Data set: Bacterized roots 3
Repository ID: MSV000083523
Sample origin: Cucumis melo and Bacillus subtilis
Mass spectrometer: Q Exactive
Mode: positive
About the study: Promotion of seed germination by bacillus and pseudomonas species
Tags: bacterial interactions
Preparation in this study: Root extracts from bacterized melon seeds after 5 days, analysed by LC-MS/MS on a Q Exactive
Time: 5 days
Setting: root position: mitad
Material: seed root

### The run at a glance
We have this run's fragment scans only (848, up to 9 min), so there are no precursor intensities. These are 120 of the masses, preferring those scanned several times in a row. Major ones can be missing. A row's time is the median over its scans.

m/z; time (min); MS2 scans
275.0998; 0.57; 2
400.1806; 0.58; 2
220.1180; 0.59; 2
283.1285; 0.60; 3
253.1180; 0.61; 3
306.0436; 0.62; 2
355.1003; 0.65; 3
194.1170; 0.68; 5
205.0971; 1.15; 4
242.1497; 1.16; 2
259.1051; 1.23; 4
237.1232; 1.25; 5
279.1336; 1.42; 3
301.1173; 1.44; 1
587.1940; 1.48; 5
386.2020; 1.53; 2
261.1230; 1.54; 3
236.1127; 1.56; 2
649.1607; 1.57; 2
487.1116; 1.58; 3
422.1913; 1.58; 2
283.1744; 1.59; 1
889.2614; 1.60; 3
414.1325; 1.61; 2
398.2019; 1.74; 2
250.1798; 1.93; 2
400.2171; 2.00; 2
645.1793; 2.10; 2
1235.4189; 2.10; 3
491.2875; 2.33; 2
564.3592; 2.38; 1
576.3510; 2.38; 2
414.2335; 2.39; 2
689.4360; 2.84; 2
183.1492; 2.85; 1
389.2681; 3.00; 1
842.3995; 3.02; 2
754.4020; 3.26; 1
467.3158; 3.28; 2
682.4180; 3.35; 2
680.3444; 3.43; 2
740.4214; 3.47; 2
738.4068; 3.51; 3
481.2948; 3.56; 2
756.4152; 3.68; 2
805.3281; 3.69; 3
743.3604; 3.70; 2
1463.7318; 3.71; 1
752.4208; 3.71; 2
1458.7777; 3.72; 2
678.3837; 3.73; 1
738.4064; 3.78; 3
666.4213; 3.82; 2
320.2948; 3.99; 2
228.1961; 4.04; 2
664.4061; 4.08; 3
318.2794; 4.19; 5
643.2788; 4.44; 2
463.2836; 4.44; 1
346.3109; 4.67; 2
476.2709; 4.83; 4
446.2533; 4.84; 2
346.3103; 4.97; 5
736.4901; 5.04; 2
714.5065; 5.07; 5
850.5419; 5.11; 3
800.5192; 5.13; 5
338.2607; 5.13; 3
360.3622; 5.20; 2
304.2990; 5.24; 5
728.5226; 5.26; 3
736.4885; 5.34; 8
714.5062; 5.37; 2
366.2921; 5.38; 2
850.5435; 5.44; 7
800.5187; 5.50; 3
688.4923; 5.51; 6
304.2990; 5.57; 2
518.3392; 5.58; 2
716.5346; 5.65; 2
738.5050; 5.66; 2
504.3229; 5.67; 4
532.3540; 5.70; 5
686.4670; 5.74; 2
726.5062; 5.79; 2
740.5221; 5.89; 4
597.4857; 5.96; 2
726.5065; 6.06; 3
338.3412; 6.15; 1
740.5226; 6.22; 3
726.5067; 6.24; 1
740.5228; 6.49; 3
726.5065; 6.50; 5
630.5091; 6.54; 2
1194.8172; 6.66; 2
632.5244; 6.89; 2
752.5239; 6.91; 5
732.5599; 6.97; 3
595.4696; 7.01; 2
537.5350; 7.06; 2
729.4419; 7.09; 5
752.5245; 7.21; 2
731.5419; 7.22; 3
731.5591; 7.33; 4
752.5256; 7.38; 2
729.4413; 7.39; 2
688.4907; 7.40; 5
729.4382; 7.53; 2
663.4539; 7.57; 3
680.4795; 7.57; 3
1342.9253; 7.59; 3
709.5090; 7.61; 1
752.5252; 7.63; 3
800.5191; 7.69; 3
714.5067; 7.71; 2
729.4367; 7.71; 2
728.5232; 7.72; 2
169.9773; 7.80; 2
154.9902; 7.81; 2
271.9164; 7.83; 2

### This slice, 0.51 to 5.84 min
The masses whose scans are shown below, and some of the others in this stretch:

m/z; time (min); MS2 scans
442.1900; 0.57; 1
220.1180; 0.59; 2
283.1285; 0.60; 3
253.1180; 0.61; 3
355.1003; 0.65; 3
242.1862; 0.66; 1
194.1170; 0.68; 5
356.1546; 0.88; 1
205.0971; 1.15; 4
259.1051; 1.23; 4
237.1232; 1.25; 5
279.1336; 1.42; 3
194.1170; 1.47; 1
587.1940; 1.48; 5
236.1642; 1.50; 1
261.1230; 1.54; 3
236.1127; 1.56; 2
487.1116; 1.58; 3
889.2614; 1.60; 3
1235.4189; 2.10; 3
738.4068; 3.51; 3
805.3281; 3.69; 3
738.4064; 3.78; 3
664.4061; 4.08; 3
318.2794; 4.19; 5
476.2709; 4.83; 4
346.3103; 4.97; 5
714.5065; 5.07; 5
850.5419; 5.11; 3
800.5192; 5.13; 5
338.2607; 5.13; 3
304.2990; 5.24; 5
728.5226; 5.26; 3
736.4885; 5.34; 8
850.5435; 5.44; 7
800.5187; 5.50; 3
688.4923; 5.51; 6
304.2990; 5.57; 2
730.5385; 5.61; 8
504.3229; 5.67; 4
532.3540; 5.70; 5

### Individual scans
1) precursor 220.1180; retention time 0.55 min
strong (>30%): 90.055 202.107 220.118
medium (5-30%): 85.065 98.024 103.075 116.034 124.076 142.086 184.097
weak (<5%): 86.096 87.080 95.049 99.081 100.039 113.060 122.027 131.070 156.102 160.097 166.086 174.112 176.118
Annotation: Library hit: pantothenic acid; C9H17NO5; [M+H]+; CC(C)(CO)C(O)C(=O)NCCC(=O)O.
Peak formulas, by exact mass: 85.065 = C5H9O+; 86.096 = C5H12N+; 87.080 = C5H11O+; 90.055 = C3H8NO2+; 95.049 = C6H7O+; 98.024 = C4H4NO2+; 100.039 = C4H6NO2+; 103.075 = C5H11O2+ from *C(O)C(C)(C)CO; 113.060 = C6H9O2+; 116.034 = C4H6NO3+ from *C(=O)NCCC(=O)O; 124.076 = C7H10NO+; 131.070 = C6H11O3+ from *C(=O)C(O)C(C)(C)CO; 142.086 = C7H12NO2+; 156.102 = C8H14NO2+; 160.097 = C7H14NO3+ from *CNC(=O)C(O)C(C)(C)CO; 166.086 = C9H12NO2+; 174.112 = C8H16NO3+; 184.097 = C9H14NO3+; 202.107 = C9H16NO4+; 220.118 = precursor

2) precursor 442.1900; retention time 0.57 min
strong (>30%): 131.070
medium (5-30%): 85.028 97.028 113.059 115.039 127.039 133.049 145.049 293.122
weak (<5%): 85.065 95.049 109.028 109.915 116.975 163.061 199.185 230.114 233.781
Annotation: Ion C17H32NO12+, likely [M+NH4]+ of C17H28O12; structure open. (p = 0.99).
Peak formulas, by exact mass: 85.028 = C4H5O2+; 95.049 = C6H7O+; 97.028 = C5H5O2+; 113.059 = C6H9O2+; 115.039 = C5H7O3+; 127.039 = C6H7O3+; 131.070 = C6H11O3+; 133.049 = C5H9O4+; 145.049 = C6H9O4+; 293.122 = C12H21O8+

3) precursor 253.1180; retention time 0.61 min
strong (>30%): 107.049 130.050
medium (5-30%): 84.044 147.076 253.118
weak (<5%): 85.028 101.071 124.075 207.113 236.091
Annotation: Ion C12H17N2O4+, likely [M+H]+ of C12H16N2O4; structure open. (p = 0.99).
Structure candidates for C12H16N2O4 [M+H]+, most likely first: NC(CCC(=O)NCc1ccc(O)cc1)C(=O)O (0.42); NC(CCC(=O)NCc1ccccc1O)C(=O)O (0.07); other (0.51)
Peak formulas, by exact mass: 84.044 = C4H6NO+; 107.049 = C7H7O+; 130.050 = C5H8NO3+; 147.076 = C5H11N2O3+; 253.118 = precursor

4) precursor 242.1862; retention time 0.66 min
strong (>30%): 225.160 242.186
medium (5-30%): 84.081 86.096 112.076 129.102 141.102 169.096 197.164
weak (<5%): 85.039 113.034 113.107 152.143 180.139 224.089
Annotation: Ion C12H24N3O2+, likely [M+H]+ of C12H23N3O2; structure open. (p = 0.74).
Structure candidates for C12H23N3O2 [M+H]+, most likely first: 3-(4-aminobutyl)-6-(2-methylpropyl)piperazine-2,5-dione, CC(C)CC1NC(=O)C(CCCCN)NC1=O (0.40); 3-(4-aminobutyl)-6-[(2S)-butan-2-yl]piperazine-2,5-dione, CCC(C)C1NC(=O)C(CCCCN)NC1=O (in silico) (0.10); other (0.50)
Peak formulas, by exact mass: 84.081 = C5H10N+; 85.039 = C3H5N2O+; 86.096 = C5H12N+; 112.076 = C6H10NO+; 113.107 = C6H13N2+; 129.102 = C6H13N2O+; 141.102 = C7H13N2O+; 169.096 = C8H13N2O2+; 197.164 = C11H21N2O+; 225.160 = C12H21N2O2+; 242.186 = precursor

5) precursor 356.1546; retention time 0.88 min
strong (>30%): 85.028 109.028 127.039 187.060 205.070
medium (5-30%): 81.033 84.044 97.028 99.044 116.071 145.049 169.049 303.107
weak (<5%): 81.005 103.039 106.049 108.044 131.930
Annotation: Ion formula C13H26NO10+; adduct and structure open. (p = 0.99).
Peak formulas, by exact mass: 81.033 = C5H5O+; 85.028 = C4H5O2+; 97.028 = C5H5O2+; 99.044 = C5H7O2+; 109.028 = C6H5O2+; 127.039 = C6H7O3+; 145.049 = C6H9O4+; 169.049 = C8H9O4+; 187.060 = C8H11O5+; 205.070 = C8H13O6+; 303.107 = C13H19O8+

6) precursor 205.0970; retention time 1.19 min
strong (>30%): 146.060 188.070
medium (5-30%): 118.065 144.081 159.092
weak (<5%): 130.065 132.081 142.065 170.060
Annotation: [M+H]+ of Tryptophan (C11H12N2O2); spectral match. NC(Cc1c[nH]c2ccccc12)C(=O)O The isomer O=C(O)CNCc1c[nH]c2ccccc12 fits about as well.
Peak formulas, by exact mass: 118.065 = C8H8N+; 130.065 = C9H8N+; 132.081 = C9H10N+; 142.065 = C10H8N+; 144.081 = C10H10N+; 146.060 = C9H8NO+; 159.092 = C10H11N2+; 170.060 = C11H8NO+; 188.070 = C11H10NO2+

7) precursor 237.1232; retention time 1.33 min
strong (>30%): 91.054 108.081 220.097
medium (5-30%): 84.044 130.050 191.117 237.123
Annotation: Ion C12H17N2O3+, likely [M+H]+ of C12H16N2O3; structure open. (p = 0.99).
Structure candidates for C12H16N2O3 [M+H]+, most likely first: 2-amino-5-(benzylamino)-5-oxopentanoic acid, NC(CCC(=O)NCc1ccccc1)C(=O)O (in silico) (0.22); other (0.78)
Peak formulas, by exact mass: 84.044 = C4H6NO+; 91.054 = C7H7+; 108.081 = C7H10N+; 130.050 = C5H8NO3+; 191.117 = C11H15N2O+; 220.097 = C12H14NO3+; 237.123 = precursor

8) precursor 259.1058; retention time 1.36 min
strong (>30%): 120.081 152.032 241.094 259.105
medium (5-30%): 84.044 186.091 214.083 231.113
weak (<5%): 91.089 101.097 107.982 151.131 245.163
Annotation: Appears at about the same time as scan 7, and the two masses fit one molecule, C12H16N2O3, as [M+H]+ there and [M+Na]+ here. So this ion is probably C12H16N2NaO3+.
Structure candidates for C12H16N2O3 [M+Na]+, most likely first: 5-amino-2-(benzylamino)-5-oxopentanoic acid, NC(=O)CCC(NCc1ccccc1)C(=O)O (0.07); 2-amino-5-(4-methylanilino)-5-oxopentanoic acid, Cc1ccc(NC(=O)CCC(N)C(=O)O)cc1 (0.04); 5-amino-2-(4-methylanilino)-5-oxopentanoic acid, Cc1ccc(NC(CCC(N)=O)C(=O)O)cc1 (0.04); other (0.85)
Peak formulas, by exact mass: 84.044 = C4H6NO+; 120.081 = C8H10N+; 152.032 = C5H7NNaO3+; 186.091 = C12H12NO+; 214.083 = C11H13NNaO2+; 241.094 = C12H14N2NaO2+; 259.105 = precursor

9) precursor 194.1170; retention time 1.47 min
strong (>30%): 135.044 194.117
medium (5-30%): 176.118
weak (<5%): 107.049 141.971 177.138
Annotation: Ion formula C11H16NO2+; adduct and structure open. (p = 0.96).
Peak formulas, by exact mass: 107.049 = C7H7O+; 135.044 = C8H7O2+; 194.117 = precursor

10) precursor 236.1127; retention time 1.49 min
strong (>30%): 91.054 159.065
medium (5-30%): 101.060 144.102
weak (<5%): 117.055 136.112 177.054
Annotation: Ion formula C9H18NO6+; adduct and structure open. (p = 1.00).
Peak formulas, by exact mass: 91.054 = C7H7+; 101.060 = C5H9O2+; 159.065 = C7H11O4+

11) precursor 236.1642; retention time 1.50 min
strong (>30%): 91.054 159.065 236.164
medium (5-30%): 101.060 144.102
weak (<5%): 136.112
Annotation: Ion formula C14H22NO2+; adduct and structure open. (p = 0.99).
Peak formulas, by exact mass: 91.054 = C7H7+; 101.060 = C5H9O2+; 144.102 = C7H14NO2+; 236.164 = precursor

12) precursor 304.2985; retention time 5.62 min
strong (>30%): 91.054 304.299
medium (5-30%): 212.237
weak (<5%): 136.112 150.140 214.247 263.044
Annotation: Ion C21H38N+, likely [M]+ of C21H38N; structure open. (p = 0.87).
Peak formulas, by exact mass: 91.054 = C7H7+; 212.237 = C14H30N+; 304.299 = precursor

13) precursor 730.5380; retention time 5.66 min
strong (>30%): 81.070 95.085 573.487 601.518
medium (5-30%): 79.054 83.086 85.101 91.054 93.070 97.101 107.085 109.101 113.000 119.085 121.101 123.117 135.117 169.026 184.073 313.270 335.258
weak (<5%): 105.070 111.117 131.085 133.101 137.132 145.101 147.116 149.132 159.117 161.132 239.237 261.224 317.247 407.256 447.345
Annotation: Best ion formula, uncertain: C40H77NO8P+. (p = 0.55).
Peak formulas, by exact mass: 79.054 = C6H7+; 81.070 = C6H9+; 83.086 = C6H11+; 85.101 = C6H13+; 91.054 = C7H7+; 93.070 = C7H9+; 95.085 = C7H11+; 97.101 = C7H13+; 107.085 = C8H11+; 109.101 = C8H13+; 113.000 = CH6O4P+; 119.085 = C9H11+; 121.101 = C9H13+; 123.117 = C9H15+; 135.117 = C10H15+; 147.116 = C11H15+; 149.132 = C11H17+; 169.026 = C4H10O5P+; 184.073 = C5H15NO4P+; 335.258 = C21H35O3+; 573.487 = C37H65O4+; 601.518 = C39H69O4+

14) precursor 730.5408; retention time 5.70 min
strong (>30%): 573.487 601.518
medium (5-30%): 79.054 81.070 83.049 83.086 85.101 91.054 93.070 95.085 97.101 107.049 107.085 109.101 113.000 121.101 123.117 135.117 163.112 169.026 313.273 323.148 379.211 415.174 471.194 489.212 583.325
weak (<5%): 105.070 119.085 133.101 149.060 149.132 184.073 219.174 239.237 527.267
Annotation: Ion C40H77NO8P+, likely [M+NH4]+ of C40H73O8P; structure open. (p = 0.93).
Structure candidates for C40H73O8P [M+NH4]+, most likely first: CCC=CCC=CCC=CCCCCCCCCCC(=O)OC(COC(=O)CCCCCCCCCCCCCCC)COP(=O)(O)OC (0.10); CCC=CCC=CCC=CCCCCCCCC(=O)OC(COC(=O)CCCCCCCCCCCCCCC)COP(=O)(O)OCCC (in silico) (0.05); CCC=CCC=CCC=CCCCCCCCC(=O)OC(COC(=O)CCCCCCCCCCCCCCCCC)COP(=O)(O)OC (0.04); other (0.81)
Peak formulas, by exact mass: 79.054 = C6H7+; 81.070 = C6H9+; 83.049 = C5H7O+; 83.086 = C6H11+; 85.101 = C6H13+; 91.054 = C7H7+; 93.070 = C7H9+; 95.085 = C7H11+; 97.101 = C7H13+; 107.049 = C7H7O+; 107.085 = C8H11+; 109.101 = C8H13+; 113.000 = CH6O4P+; 121.101 = C9H13+; 123.117 = C9H15+; 135.117 = C10H15+; 149.132 = C11H17+; 163.112 = C11H15O+; 169.026 = C4H10O5P+; 219.174 = C15H23O+; 239.237 = C16H31O+; 313.273 = C19H37O3+; 573.487 = C37H65O4+; 601.518 = C39H69O4+

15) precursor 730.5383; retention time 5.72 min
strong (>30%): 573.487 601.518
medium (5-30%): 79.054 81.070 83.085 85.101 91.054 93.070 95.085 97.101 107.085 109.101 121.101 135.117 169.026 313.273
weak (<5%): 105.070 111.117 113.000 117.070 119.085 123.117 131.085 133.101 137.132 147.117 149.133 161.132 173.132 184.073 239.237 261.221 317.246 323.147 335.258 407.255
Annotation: Ion C40H77NO8P+, likely [M+NH4]+ of C40H73O8P; structure open. (p = 0.95). Likely class: Glycerophospholipids.
Structure candidates for C40H73O8P [M+NH4]+, most likely first: CCC=CCC=CCC=CCCCCCCCCCC(=O)OC(COC(=O)CCCCCCCCCCCCCCC)COP(=O)(O)OC (0.10); CCC=CCC=CCC=CCCCCCCCC(=O)OC(COC(=O)CCCCCCCCCCCCCCC)COP(=O)(O)OCCC (in silico) (0.05); CCC=CCC=CCC=CCCCCCCCC(=O)OC(COC(=O)CCCCCCCCCCCCCCCCC)COP(=O)(O)OC (0.04); other (0.81)
Peak formulas, by exact mass: 79.054 = C6H7+; 81.070 = C6H9+; 83.085 = C6H11+; 85.101 = C6H13+; 91.054 = C7H7+; 93.070 = C7H9+; 95.085 = C7H11+; 97.101 = C7H13+; 107.085 = C8H11+; 109.101 = C8H13+; 113.000 = CH6O4P+; 121.101 = C9H13+; 123.117 = C9H15+; 133.101 = C10H13+; 135.117 = C10H15+; 169.026 = C4H10O5P+; 239.237 = C16H31O+; 313.273 = C19H37O3+; 573.487 = C37H65O4+; 601.518 = C39H69O4+

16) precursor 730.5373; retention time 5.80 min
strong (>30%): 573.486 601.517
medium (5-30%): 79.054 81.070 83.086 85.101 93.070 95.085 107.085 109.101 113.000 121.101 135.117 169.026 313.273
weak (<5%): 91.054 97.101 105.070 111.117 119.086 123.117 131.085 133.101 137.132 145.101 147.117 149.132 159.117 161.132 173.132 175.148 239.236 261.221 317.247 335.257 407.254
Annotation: Ion C40H77NO8P+, likely [M+NH4]+ of C40H73O8P; structure open. (p = 0.95). Likely class: Glycerophospholipids.
Structure candidates for C40H73O8P [M+NH4]+, most likely first: CCC=CCC=CCC=CCCCCCCCCCC(=O)OC(COC(=O)CCCCCCCCCCCCCCC)COP(=O)(O)OC (0.10); CCC=CCC=CCC=CCCCCCCCC(=O)OC(COC(=O)CCCCCCCCCCCCCCC)COP(=O)(O)OCCC (in silico) (0.05); CCC=CCC=CCC=CCCCCCCCC(=O)OC(COC(=O)CCCCCCCCCCCCCCCCC)COP(=O)(O)OC (0.04); other (0.81)
Peak formulas, by exact mass: 79.054 = C6H7+; 81.070 = C6H9+; 83.086 = C6H11+; 85.101 = C6H13+; 93.070 = C7H9+; 95.085 = C7H11+; 97.101 = C7H13+; 105.070 = C8H9+; 107.085 = C8H11+; 109.101 = C8H13+; 113.000 = CH6O4P+; 121.101 = C9H13+; 123.117 = C9H15+; 135.117 = C10H15+; 169.026 = C4H10O5P+; 313.273 = C19H37O3+; 573.486 = C37H65O4+; 601.517 = C39H69O4+

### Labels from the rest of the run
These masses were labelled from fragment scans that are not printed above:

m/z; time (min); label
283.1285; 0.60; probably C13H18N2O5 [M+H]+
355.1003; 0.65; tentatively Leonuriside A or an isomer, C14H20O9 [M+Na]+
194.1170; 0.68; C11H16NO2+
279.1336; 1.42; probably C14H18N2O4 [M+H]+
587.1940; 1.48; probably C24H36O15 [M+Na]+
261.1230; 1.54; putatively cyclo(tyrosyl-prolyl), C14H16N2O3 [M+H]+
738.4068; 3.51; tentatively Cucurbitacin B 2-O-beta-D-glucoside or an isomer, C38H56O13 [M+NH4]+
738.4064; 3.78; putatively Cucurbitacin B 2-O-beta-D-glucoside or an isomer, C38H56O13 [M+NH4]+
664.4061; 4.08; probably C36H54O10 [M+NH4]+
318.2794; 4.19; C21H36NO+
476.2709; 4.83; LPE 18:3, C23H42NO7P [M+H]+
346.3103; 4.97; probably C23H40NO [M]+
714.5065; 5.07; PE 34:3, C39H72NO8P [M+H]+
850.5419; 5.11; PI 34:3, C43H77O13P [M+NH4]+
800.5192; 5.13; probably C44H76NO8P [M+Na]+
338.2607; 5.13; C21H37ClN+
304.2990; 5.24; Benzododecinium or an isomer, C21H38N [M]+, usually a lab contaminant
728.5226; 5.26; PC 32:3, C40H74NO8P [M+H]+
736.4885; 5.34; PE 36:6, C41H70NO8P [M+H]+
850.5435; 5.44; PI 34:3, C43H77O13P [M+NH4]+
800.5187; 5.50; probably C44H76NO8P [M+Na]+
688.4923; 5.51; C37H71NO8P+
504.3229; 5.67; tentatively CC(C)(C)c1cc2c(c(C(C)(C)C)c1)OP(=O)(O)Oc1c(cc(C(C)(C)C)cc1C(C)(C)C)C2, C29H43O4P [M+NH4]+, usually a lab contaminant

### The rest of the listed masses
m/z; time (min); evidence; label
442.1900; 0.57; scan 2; probably C17H28O12 [M+NH4]+
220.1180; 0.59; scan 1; putatively pantothenic acid, C9H17NO5 [M+H]+
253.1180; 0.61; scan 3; probably C12H16N2O4 [M+H]+
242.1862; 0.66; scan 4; probably C12H23N3O2 [M+H]+
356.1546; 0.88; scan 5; C13H26NO10+
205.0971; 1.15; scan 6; putatively Tryptophan or an isomer, C11H12N2O2 [M+H]+
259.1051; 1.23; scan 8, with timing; probably [M+Na]+ of the molecule that gives 237.1232 (C12H16N2O3)
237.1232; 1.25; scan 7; probably C12H16N2O3 [M+H]+
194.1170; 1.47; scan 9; C11H16NO2+
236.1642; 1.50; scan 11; C14H22NO2+
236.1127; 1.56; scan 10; C9H18NO6+
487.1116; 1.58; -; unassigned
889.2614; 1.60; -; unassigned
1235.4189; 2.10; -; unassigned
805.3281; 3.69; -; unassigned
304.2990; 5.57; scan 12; probably C21H38N [M]+
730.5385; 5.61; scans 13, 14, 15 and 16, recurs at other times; probably C40H73O8P [M+NH4]+ (perhaps background, or a peak's tail)
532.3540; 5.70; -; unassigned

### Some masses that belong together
- At 1.25 min, 2 masses probably come from one molecule, C12H16N2O3: 237.1232 [M+H]+ and 259.1051 [M+Na]+.